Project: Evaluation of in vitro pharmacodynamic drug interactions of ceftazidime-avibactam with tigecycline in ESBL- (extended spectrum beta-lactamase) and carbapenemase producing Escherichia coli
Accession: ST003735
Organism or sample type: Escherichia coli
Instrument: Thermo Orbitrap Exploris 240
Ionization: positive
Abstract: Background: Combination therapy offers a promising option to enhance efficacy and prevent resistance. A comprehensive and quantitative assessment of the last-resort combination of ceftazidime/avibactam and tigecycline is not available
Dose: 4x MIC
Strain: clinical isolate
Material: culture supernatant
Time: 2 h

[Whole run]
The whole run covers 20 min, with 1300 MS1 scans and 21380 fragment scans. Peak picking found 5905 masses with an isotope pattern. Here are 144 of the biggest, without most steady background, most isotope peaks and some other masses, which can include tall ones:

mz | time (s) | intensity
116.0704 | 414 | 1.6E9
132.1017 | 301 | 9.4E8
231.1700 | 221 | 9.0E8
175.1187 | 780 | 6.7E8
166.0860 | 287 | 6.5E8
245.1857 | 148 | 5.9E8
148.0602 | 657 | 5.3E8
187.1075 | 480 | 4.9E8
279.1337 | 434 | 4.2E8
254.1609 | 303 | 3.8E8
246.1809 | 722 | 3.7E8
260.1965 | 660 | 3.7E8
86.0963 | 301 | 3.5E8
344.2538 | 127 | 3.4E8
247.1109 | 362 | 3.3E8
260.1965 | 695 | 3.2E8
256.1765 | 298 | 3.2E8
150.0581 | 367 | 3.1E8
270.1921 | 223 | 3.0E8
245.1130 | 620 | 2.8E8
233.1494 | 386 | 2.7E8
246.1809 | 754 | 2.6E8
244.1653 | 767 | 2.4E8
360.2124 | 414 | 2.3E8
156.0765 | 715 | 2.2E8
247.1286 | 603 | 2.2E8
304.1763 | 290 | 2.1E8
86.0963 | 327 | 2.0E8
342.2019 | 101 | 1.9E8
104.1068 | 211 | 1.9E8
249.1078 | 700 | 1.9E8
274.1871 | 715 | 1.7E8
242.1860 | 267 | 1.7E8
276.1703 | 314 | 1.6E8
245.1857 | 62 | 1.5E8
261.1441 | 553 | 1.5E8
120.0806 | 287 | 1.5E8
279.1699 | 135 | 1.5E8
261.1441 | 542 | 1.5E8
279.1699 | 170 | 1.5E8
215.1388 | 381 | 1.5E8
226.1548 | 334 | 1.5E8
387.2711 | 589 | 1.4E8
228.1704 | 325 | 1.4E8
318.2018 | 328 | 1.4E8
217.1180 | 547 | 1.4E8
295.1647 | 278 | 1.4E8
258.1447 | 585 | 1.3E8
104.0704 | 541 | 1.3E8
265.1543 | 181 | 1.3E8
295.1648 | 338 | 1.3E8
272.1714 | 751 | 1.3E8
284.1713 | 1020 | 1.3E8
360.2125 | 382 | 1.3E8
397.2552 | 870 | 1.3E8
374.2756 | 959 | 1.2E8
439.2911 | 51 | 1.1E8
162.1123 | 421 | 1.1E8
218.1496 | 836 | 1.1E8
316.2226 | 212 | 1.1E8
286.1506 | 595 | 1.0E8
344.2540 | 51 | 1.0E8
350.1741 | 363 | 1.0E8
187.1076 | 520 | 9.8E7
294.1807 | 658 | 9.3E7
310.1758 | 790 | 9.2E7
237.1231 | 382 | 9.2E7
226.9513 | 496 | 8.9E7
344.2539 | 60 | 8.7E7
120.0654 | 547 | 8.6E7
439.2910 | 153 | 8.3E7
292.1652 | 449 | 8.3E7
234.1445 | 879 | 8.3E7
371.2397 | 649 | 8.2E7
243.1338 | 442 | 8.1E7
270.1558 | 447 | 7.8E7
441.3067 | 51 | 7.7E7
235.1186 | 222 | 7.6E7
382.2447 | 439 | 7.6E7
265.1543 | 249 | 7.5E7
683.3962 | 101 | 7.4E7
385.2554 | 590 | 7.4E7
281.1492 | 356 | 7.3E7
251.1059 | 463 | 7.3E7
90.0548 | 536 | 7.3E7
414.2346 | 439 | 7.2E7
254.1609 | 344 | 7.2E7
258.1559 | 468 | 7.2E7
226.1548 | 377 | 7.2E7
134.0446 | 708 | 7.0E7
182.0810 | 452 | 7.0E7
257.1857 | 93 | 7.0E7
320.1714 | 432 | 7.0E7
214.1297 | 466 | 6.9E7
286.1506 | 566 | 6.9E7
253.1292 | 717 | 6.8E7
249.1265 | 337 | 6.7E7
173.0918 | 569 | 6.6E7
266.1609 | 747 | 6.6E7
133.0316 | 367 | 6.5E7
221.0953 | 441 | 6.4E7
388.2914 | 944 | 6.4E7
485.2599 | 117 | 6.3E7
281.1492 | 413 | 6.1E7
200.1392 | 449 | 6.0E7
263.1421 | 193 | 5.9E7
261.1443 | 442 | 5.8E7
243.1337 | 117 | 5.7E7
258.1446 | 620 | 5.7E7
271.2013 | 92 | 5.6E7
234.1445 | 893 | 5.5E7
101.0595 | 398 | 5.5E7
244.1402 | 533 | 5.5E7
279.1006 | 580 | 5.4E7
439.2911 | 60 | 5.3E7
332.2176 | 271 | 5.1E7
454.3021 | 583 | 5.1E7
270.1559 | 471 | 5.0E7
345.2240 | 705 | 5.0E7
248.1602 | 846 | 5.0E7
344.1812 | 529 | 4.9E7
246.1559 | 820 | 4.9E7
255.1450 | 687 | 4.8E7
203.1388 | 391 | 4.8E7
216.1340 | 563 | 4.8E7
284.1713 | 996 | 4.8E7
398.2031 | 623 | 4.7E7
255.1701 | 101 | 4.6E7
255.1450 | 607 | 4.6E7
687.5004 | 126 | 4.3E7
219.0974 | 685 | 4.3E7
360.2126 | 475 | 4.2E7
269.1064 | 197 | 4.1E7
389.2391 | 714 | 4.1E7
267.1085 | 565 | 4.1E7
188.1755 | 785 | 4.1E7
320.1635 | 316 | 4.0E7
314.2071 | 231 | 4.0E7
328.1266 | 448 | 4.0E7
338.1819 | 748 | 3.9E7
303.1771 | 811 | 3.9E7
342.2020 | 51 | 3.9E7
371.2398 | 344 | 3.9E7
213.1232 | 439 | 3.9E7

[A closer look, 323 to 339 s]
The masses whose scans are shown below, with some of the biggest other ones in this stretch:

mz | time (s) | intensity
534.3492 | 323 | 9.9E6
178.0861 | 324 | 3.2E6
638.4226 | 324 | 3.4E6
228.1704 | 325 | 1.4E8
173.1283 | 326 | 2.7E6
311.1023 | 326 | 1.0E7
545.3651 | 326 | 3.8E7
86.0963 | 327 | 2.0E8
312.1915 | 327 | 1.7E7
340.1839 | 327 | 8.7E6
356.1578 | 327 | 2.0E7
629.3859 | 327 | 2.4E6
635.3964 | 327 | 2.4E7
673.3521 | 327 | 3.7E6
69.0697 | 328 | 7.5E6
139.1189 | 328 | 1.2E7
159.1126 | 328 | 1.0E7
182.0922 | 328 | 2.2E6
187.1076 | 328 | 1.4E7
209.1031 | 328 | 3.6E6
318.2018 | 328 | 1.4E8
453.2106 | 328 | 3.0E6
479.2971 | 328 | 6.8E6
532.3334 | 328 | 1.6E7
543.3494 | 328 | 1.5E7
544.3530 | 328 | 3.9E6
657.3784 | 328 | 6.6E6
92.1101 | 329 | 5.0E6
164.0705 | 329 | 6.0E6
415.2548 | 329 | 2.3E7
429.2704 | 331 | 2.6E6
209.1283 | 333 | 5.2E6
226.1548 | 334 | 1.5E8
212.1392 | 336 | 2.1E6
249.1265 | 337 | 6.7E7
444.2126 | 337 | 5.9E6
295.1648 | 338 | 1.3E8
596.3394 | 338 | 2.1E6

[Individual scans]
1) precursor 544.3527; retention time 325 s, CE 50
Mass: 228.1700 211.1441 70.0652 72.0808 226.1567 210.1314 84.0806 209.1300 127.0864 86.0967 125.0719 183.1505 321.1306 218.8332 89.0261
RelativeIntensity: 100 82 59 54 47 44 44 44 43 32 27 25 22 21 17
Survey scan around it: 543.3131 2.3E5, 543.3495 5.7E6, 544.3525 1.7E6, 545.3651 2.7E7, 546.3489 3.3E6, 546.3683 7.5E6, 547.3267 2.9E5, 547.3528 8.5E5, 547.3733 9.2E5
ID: By mass alone: 127.0864 C6H11N2O+, 86.0967 C5H12N+, 84.0806 C5H10N+, 72.0808 C4H10N+, 70.0652 C4H8N+.

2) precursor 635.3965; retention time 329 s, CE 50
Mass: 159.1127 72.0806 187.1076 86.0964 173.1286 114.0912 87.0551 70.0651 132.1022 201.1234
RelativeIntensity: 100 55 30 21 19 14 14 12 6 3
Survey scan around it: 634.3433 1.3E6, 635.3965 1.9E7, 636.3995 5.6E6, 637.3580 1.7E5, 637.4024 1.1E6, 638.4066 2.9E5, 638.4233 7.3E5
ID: Likely formula C14H27N3O5 ([2M+H]+, ion C28H55N6O10+). Another ion of the same compound would help confirm this. (p = 0.86).
Assigned peaks:
- 70.0651: C4H8N+
- 72.0806: C4H10N+
- 86.0964: C5H12N+
- 87.0551: C3H7N2O+
- 114.0912: C6H12NO+
- 132.1022: C6H14NO2+
- 159.1127: C7H15N2O2+
- 173.1286: C8H17N2O2+
- 187.1076: C8H15N2O3+

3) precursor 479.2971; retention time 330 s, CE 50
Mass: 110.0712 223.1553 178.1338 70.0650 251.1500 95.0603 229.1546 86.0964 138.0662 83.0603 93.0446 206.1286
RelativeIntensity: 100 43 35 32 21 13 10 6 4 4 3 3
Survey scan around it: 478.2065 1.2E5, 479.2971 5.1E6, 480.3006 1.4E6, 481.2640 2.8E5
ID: The ion is C23H39N6O5+. (p = 1.00). Class: Polypeptides.
Assigned peaks:
- 70.0650: C4H8N+
- 86.0964: C5H12N+
- 95.0603: C5H7N2+
- 110.0712: C5H8N3+
- 138.0662: C6H8N3O+
- 178.1338: C10H16N3+
- 223.1553: C11H19N4O+
- 229.1546: C11H21N2O3+
- 251.1500: C12H19N4O2+

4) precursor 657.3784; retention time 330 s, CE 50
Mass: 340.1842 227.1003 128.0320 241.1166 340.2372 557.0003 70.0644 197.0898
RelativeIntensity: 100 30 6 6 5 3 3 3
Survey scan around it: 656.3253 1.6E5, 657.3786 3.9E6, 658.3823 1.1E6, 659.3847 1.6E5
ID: Appears at about the same time as scan 2, and the two masses fit one molecule, C14H27N3O5, as [2M+H]+ there and [2M+Na]+ here. The ion is then C28H54N6NaO10+.
Assigned peaks:
- 128.0320: C3H7NNaO3+
- 227.1003: C8H16N2NaO4+
- 340.1842: C14H27N3NaO5+

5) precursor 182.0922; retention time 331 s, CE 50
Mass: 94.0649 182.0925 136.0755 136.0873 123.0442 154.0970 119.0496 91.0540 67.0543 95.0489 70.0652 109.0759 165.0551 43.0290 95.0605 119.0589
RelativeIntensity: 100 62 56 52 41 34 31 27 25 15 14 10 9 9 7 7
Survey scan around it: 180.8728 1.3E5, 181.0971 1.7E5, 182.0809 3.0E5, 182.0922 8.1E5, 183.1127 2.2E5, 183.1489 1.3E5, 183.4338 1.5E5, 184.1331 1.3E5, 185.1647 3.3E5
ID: Likely formula C8H11N3O2 ([M+H]+, ion C8H12N3O2+). (p = 0.99). Class: Diazines.
Possible structures for C8H11N3O2 [M+H]+ (probability):
- 2-amino-6-propan-2-ylpyrimidine-4-carboxylic acid, CC(C)c1cc(C(=O)O)nc(N)n1 (31%)
- CCCc1cc(C(=O)O)nc(N)n1 (in silico) (5%)
- something else (64%)
Assigned peaks:
- 67.0543: C5H7+
- 70.0652: C4H8N+
- 91.0540: C7H7+
- 94.0649: C6H8N+
- 95.0489: C6H7O+
- 95.0605: C5H7N2+
- 109.0759: C6H9N2+
- 123.0442: C7H7O2+
- 136.0873: C7H10N3+
- 154.0970: C7H12N3O+
- 182.0925: C8H12N3O2+ precursor

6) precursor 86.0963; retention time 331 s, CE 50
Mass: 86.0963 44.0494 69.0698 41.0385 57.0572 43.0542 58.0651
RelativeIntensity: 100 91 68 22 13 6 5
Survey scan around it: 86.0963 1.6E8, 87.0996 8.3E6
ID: The ion is C5H12N+. (p = 1.00).
Assigned peaks:
- 41.0385: C3H5+
- 43.0542: C3H7+
- 44.0494: C2H6N+
- 58.0651: C3H8N+
- 69.0698: C5H9+
- 86.0963: C5H12N+ precursor

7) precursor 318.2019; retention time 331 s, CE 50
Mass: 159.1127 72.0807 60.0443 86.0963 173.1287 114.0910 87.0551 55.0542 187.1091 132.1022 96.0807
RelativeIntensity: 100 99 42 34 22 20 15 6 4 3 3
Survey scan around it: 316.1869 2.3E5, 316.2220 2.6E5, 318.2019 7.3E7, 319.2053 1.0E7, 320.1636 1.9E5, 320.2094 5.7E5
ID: Comes out with scan 2, and together they fit one molecule, C14H27N3O5, as [2M+H]+ there and [M+H]+ here. So this ion is probably C14H28N3O5+.
Possible structures for C14H27N3O5 [M+H]+ (probability):
- Ser-Val-Leu, CC(C)CC(NC(=O)C(NC(=O)C(N)CO)C(C)C)C(=O)O (12%)
- Ser-Leu-Val, CC(C)CC(NC(=O)C(N)CO)C(=O)NC(C(=O)O)C(C)C (6%)
- Ser-Val-Ile, CCC(C)C(NC(=O)C(NC(=O)C(N)CO)C(C)C)C(=O)O (4%)
- something else (78%)
Assigned peaks:
- 55.0542: C4H7+
- 60.0443: C2H6NO+
- 72.0807: C4H10N+
- 86.0963: C5H12N+
- 87.0551: C3H7N2O+
- 114.0910: C6H12NO+
- 159.1127: C7H15N2O2+
- 173.1287: C8H17N2O2+

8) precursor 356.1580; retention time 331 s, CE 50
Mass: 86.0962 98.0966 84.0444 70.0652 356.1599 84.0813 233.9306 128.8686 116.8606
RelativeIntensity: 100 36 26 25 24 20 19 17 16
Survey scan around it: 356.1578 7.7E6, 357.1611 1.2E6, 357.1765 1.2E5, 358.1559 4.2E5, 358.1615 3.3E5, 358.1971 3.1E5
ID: Appears at about the same time as scan 2, and together they fit one molecule, C14H27N3O5, as [2M+H]+ there and [M+K]+ here. That would make the ion C14H27KN3O5+.
Assigned peaks:
- 70.0652: C4H8N+
- 84.0444: C4H6NO+
- 84.0813: C5H10N+
- 86.0962: C5H12N+
- 98.0966: C6H12N+
- 356.1599: C14H27KN3O5+ precursor

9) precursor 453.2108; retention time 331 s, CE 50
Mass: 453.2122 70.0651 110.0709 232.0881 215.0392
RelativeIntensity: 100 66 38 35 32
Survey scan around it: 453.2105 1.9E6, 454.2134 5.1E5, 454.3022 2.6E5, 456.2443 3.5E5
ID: Likely formula C19H34N4O6 ([M+K]+, ion C19H34KN4O6+). (p = 0.89). Class: Polypeptides. Another ion of the same compound would help confirm this.
Assigned peaks:
- 70.0651: C4H8N+
- 110.0709: C5H8N3+
- 232.0881: C17H12O+•
- 453.2122: C19H34KN4O6+ precursor

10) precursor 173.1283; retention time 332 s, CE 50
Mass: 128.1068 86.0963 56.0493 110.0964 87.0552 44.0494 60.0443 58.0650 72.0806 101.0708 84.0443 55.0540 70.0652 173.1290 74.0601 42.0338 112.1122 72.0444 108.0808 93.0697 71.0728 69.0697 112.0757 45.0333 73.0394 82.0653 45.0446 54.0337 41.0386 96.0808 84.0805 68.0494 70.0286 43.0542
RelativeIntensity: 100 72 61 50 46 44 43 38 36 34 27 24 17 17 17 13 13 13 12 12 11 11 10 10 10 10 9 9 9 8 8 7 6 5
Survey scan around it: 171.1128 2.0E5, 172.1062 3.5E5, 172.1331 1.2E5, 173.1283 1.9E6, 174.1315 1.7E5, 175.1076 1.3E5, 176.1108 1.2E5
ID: The ion is C8H17N2O2+. (p = 0.99).
Assigned peaks:
- 41.0386: C3H5+
- 42.0338: C2H4N+
- 43.0542: C3H7+
- 44.0494: C2H6N+
- 45.0333: C2H5O+
- 54.0337: C3H4N+
- 55.0540: C4H7+
- 56.0493: C3H6N+
- 58.0650: C3H8N+
- 60.0443: C2H6NO+
- 68.0494: C4H6N+
- 69.0697: C5H9+
- 70.0286: C3H4NO+
- 70.0652: C4H8N+
- 72.0444: C3H6NO+
- 72.0806: C4H10N+
- 73.0394: C2H5N2O+
- 74.0601: C3H8NO+
- 82.0653: C5H8N+
- 84.0443: C4H6NO+
- 84.0805: C5H10N+
- 86.0963: C5H12N+
- 87.0552: C3H7N2O+
- 93.0697: C7H9+
- 96.0808: C6H10N+
- 101.0708: C4H9N2O+
- 108.0808: C7H10N+
- 110.0964: C7H12N+
- 112.0757: C6H10NO+
- 112.1122: C7H14N+
- 128.1068: C7H14NO+
- 173.1290: C8H17N2O2+ precursor

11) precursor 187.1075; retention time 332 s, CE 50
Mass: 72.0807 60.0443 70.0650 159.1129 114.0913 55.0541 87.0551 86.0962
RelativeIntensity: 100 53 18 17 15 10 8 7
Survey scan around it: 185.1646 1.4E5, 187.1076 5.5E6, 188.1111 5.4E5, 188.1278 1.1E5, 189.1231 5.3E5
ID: Elutes with scan 2, which has this ion among its fragments, so it may be a piece broken off in the ion source. From this scan alone: The ion is C8H15N2O3+. (p = 1.00). Class: Carboxylic acids and derivatives. May be an in-source fragment.
Assigned peaks:
- 55.0541: C4H7+
- 60.0443: C2H6NO+
- 70.0650: C4H8N+
- 72.0807: C4H10N+
- 86.0962: C5H12N+
- 87.0551: C3H7N2O+
- 114.0913: C6H12NO+
- 159.1129: C7H15N2O2+

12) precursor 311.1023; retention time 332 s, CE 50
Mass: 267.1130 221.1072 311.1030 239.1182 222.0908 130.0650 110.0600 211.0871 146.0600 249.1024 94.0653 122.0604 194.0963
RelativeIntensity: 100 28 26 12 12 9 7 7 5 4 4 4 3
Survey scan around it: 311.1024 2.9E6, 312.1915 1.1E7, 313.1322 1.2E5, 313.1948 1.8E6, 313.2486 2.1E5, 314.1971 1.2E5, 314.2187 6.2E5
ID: Likely formula C17H14N2O4 ([M+H]+, ion C17H15N2O4+). (p = 0.73).
Assigned peaks:
- 94.0653: C6H8N+
- 110.0600: C6H8NO+
- 122.0604: C7H8NO+
- 130.0650: C9H8N+
- 146.0600: C9H8NO+
- 211.0871: C13H11N2O+
- 221.1072: C15H13N2+
- 222.0908: C15H12NO+
- 239.1182: C15H15N2O+
- 249.1024: C16H13N2O+
- 267.1130: C16H15N2O2+
- 311.1030: C17H15N2O4+ precursor

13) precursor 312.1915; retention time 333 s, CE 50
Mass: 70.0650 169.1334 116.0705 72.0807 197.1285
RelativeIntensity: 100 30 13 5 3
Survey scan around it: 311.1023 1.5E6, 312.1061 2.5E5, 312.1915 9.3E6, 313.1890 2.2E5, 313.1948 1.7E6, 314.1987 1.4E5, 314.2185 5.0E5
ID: [M+H]+ of C15H25N3O4; a weak lead is Pro-Val-Pro, CC(C)C(NC(=O)C1CCCN1)C(=O)N1CCCC1C(=O)O or something close to it. (p = 0.64). Class: Carboxylic acids and derivatives.
Assigned peaks:
- 70.0650: C4H8N+
- 72.0807: C4H10N+
- 116.0705: C5H10NO2+
- 169.1334: C9H17N2O+

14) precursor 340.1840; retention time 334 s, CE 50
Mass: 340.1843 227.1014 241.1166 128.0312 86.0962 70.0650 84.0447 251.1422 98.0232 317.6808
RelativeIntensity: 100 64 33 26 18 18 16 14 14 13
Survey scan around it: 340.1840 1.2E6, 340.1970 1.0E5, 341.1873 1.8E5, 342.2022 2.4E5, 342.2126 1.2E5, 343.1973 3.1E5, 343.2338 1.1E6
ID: Likely formula C14H27N3O5 ([M+Na]+, ion C14H27N3NaO5+). (p = 0.94).
Assigned peaks:
- 70.0650: C4H8N+
- 84.0447: C4H6NO+
- 86.0962: C5H12N+
- 98.0232: C4H4NO2+
- 128.0312: C3H7NNaO3+
- 241.1166: C9H18N2NaO4+
- 340.1843: C14H27N3NaO5+ precursor

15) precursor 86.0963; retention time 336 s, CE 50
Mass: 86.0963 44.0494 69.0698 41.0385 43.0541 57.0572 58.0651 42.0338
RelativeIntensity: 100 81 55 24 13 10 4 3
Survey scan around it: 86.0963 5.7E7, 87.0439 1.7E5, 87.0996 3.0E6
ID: The ion is C5H12N+. (p = 1.00).
Assigned peaks:
- 41.0385: C3H5+
- 43.0541: C3H7+
- 44.0494: C2H6N+
- 58.0651: C3H8N+
- 69.0698: C5H9+
- 86.0963: C5H12N+ precursor

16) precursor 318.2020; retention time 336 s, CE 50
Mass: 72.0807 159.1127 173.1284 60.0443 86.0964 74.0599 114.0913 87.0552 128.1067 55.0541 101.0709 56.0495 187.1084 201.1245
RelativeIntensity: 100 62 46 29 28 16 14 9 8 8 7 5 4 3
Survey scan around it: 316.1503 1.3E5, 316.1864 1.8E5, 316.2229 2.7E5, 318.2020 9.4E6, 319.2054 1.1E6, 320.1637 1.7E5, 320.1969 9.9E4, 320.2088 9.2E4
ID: Elutes with scan 2, and the two masses fit one molecule, C14H27N3O5, as [2M+H]+ there and [M+H]+ here. That would make the ion C14H28N3O5+.
Possible structures for C14H27N3O5 [M+H]+ (probability):
- Ser-Val-Leu, CC(C)CC(NC(=O)C(NC(=O)C(N)CO)C(C)C)C(=O)O (12%)
- Ser-Leu-Val, CC(C)CC(NC(=O)C(N)CO)C(=O)NC(C(=O)O)C(C)C (6%)
- Ser-Val-Ile, CCC(C)C(NC(=O)C(NC(=O)C(N)CO)C(C)C)C(=O)O (4%)
- something else (78%)
Assigned peaks:
- 55.0541: C4H7+
- 56.0495: C3H6N+
- 60.0443: C2H6NO+
- 72.0807: C4H10N+
- 74.0599: C3H8NO+
- 86.0964: C5H12N+
- 87.0552: C3H7N2O+
- 101.0709: C4H9N2O+
- 114.0913: C6H12NO+
- 128.1067: C7H14NO+
- 159.1127: C7H15N2O2+
- 173.1284: C8H17N2O2+
- 187.1084: C8H15N2O3+

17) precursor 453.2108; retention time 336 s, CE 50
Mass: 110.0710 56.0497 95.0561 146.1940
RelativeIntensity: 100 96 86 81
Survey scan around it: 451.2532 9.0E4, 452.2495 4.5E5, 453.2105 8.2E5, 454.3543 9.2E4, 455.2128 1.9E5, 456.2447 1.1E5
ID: Likely formula C19H34N4O6 ([M+K]+, ion C19H34KN4O6+). (p = 0.90). Class: Polypeptides. Another ion of the same compound would help confirm this.
Assigned peaks:
- 56.0497: C3H6N+
- 110.0710: C5H8N3+

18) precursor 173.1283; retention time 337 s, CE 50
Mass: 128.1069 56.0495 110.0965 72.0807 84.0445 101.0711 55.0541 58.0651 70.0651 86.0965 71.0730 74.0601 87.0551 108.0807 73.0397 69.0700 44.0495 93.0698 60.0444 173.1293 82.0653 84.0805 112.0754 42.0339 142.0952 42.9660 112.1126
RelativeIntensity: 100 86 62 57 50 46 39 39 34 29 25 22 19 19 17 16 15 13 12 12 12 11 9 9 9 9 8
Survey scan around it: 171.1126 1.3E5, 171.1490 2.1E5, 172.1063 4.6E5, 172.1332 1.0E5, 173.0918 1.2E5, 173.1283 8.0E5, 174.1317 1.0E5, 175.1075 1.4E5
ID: The ion is C8H17N2O2+. (p = 0.99).
Assigned peaks:
- 42.0339: C2H4N+
- 44.0495: C2H6N+
- 55.0541: C4H7+
- 56.0495: C3H6N+
- 58.0651: C3H8N+
- 60.0444: C2H6NO+
- 69.0700: C5H9+
- 70.0651: C4H8N+
- 72.0807: C4H10N+
- 73.0397: C2H5N2O+
- 74.0601: C3H8NO+
- 82.0653: C5H8N+
- 84.0445: C4H6NO+
- 84.0805: C5H10N+
- 86.0965: C5H12N+
- 87.0551: C3H7N2O+
- 93.0698: C7H9+
- 101.0711: C4H9N2O+
- 108.0807: C7H10N+
- 110.0965: C7H12N+
- 112.0754: C6H10NO+
- 112.1126: C7H14N+
- 128.1069: C7H14NO+
- 173.1293: C8H17N2O2+ precursor

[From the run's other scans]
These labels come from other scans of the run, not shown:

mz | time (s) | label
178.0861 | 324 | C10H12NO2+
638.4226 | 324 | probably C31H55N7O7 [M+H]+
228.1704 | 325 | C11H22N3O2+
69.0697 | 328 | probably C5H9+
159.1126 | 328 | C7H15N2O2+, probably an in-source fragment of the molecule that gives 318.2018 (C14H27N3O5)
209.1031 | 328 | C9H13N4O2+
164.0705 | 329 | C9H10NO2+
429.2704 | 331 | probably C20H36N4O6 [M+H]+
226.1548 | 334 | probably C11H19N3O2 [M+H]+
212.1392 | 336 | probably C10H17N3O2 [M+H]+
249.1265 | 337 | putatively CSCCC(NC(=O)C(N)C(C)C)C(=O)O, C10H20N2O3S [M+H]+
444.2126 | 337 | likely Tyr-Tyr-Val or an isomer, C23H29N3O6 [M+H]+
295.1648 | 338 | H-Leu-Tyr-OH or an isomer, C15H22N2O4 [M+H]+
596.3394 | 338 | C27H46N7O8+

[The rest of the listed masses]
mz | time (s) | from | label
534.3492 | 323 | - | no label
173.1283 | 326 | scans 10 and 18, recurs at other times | C8H17N2O2+ (perhaps background, or a peak's tail)
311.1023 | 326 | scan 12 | probably C17H14N2O4 [M+H]+
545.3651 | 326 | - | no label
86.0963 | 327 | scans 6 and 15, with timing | C5H12N+, probably an in-source fragment of the molecule that gives 318.2018 (C14H27N3O5)
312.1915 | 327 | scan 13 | tentatively Pro-Val-Pro or an isomer, C15H25N3O4 [M+H]+
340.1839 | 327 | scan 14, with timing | probably [M+Na]+ of the molecule that gives 318.2018 (C14H27N3O5)
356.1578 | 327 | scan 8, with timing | probably [M+K]+ of the molecule that gives 318.2018 (C14H27N3O5)
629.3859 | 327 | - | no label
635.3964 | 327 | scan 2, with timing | probably [2M+H]+ of the molecule that gives 318.2018 (C14H27N3O5)
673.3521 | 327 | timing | probably [2M+K]+ of the molecule that gives 318.2018 (C14H27N3O5)
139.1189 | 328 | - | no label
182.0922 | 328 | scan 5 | probably C8H11N3O2 [M+H]+
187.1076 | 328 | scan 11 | C8H15N2O3+
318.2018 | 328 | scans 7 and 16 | probably C14H27N3O5 [M+H]+
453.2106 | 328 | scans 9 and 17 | probably C19H34N4O6 [M+K]+
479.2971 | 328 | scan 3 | C23H39N6O5+
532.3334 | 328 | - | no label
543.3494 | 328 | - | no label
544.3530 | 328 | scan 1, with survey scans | probably an isotope peak of 543.3494
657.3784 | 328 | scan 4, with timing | probably [2M+Na]+ of the molecule that gives 318.2018 (C14H27N3O5)
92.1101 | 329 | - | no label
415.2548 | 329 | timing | probably [M+H]+ of the molecule that gives 453.2106 (C19H34N4O6)
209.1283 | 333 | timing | probably [M+H-NH3]+ of the molecule that gives 226.1548 (C11H19N3O2)

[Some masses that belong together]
- At 328 s, 8 masses probably come from one molecule, C14H27N3O5: 318.2018 [M+H]+, 340.1839 [M+Na]+, 356.1578 [M+K]+, 635.3964 [2M+H]+, 657.3784 [2M+Na]+, 673.3521 [2M+K]+, 86.0963 fragment and 159.1126 fragment.
- At 328 s, 2 masses probably come from one molecule, C19H34N4O6: 453.2106 [M+K]+ and 415.2548 [M+H]+.
- At 334 s, 2 masses probably come from one molecule, C11H19N3O2: 226.1548 [M+H]+ and 209.1283 [M+H-NH3]+.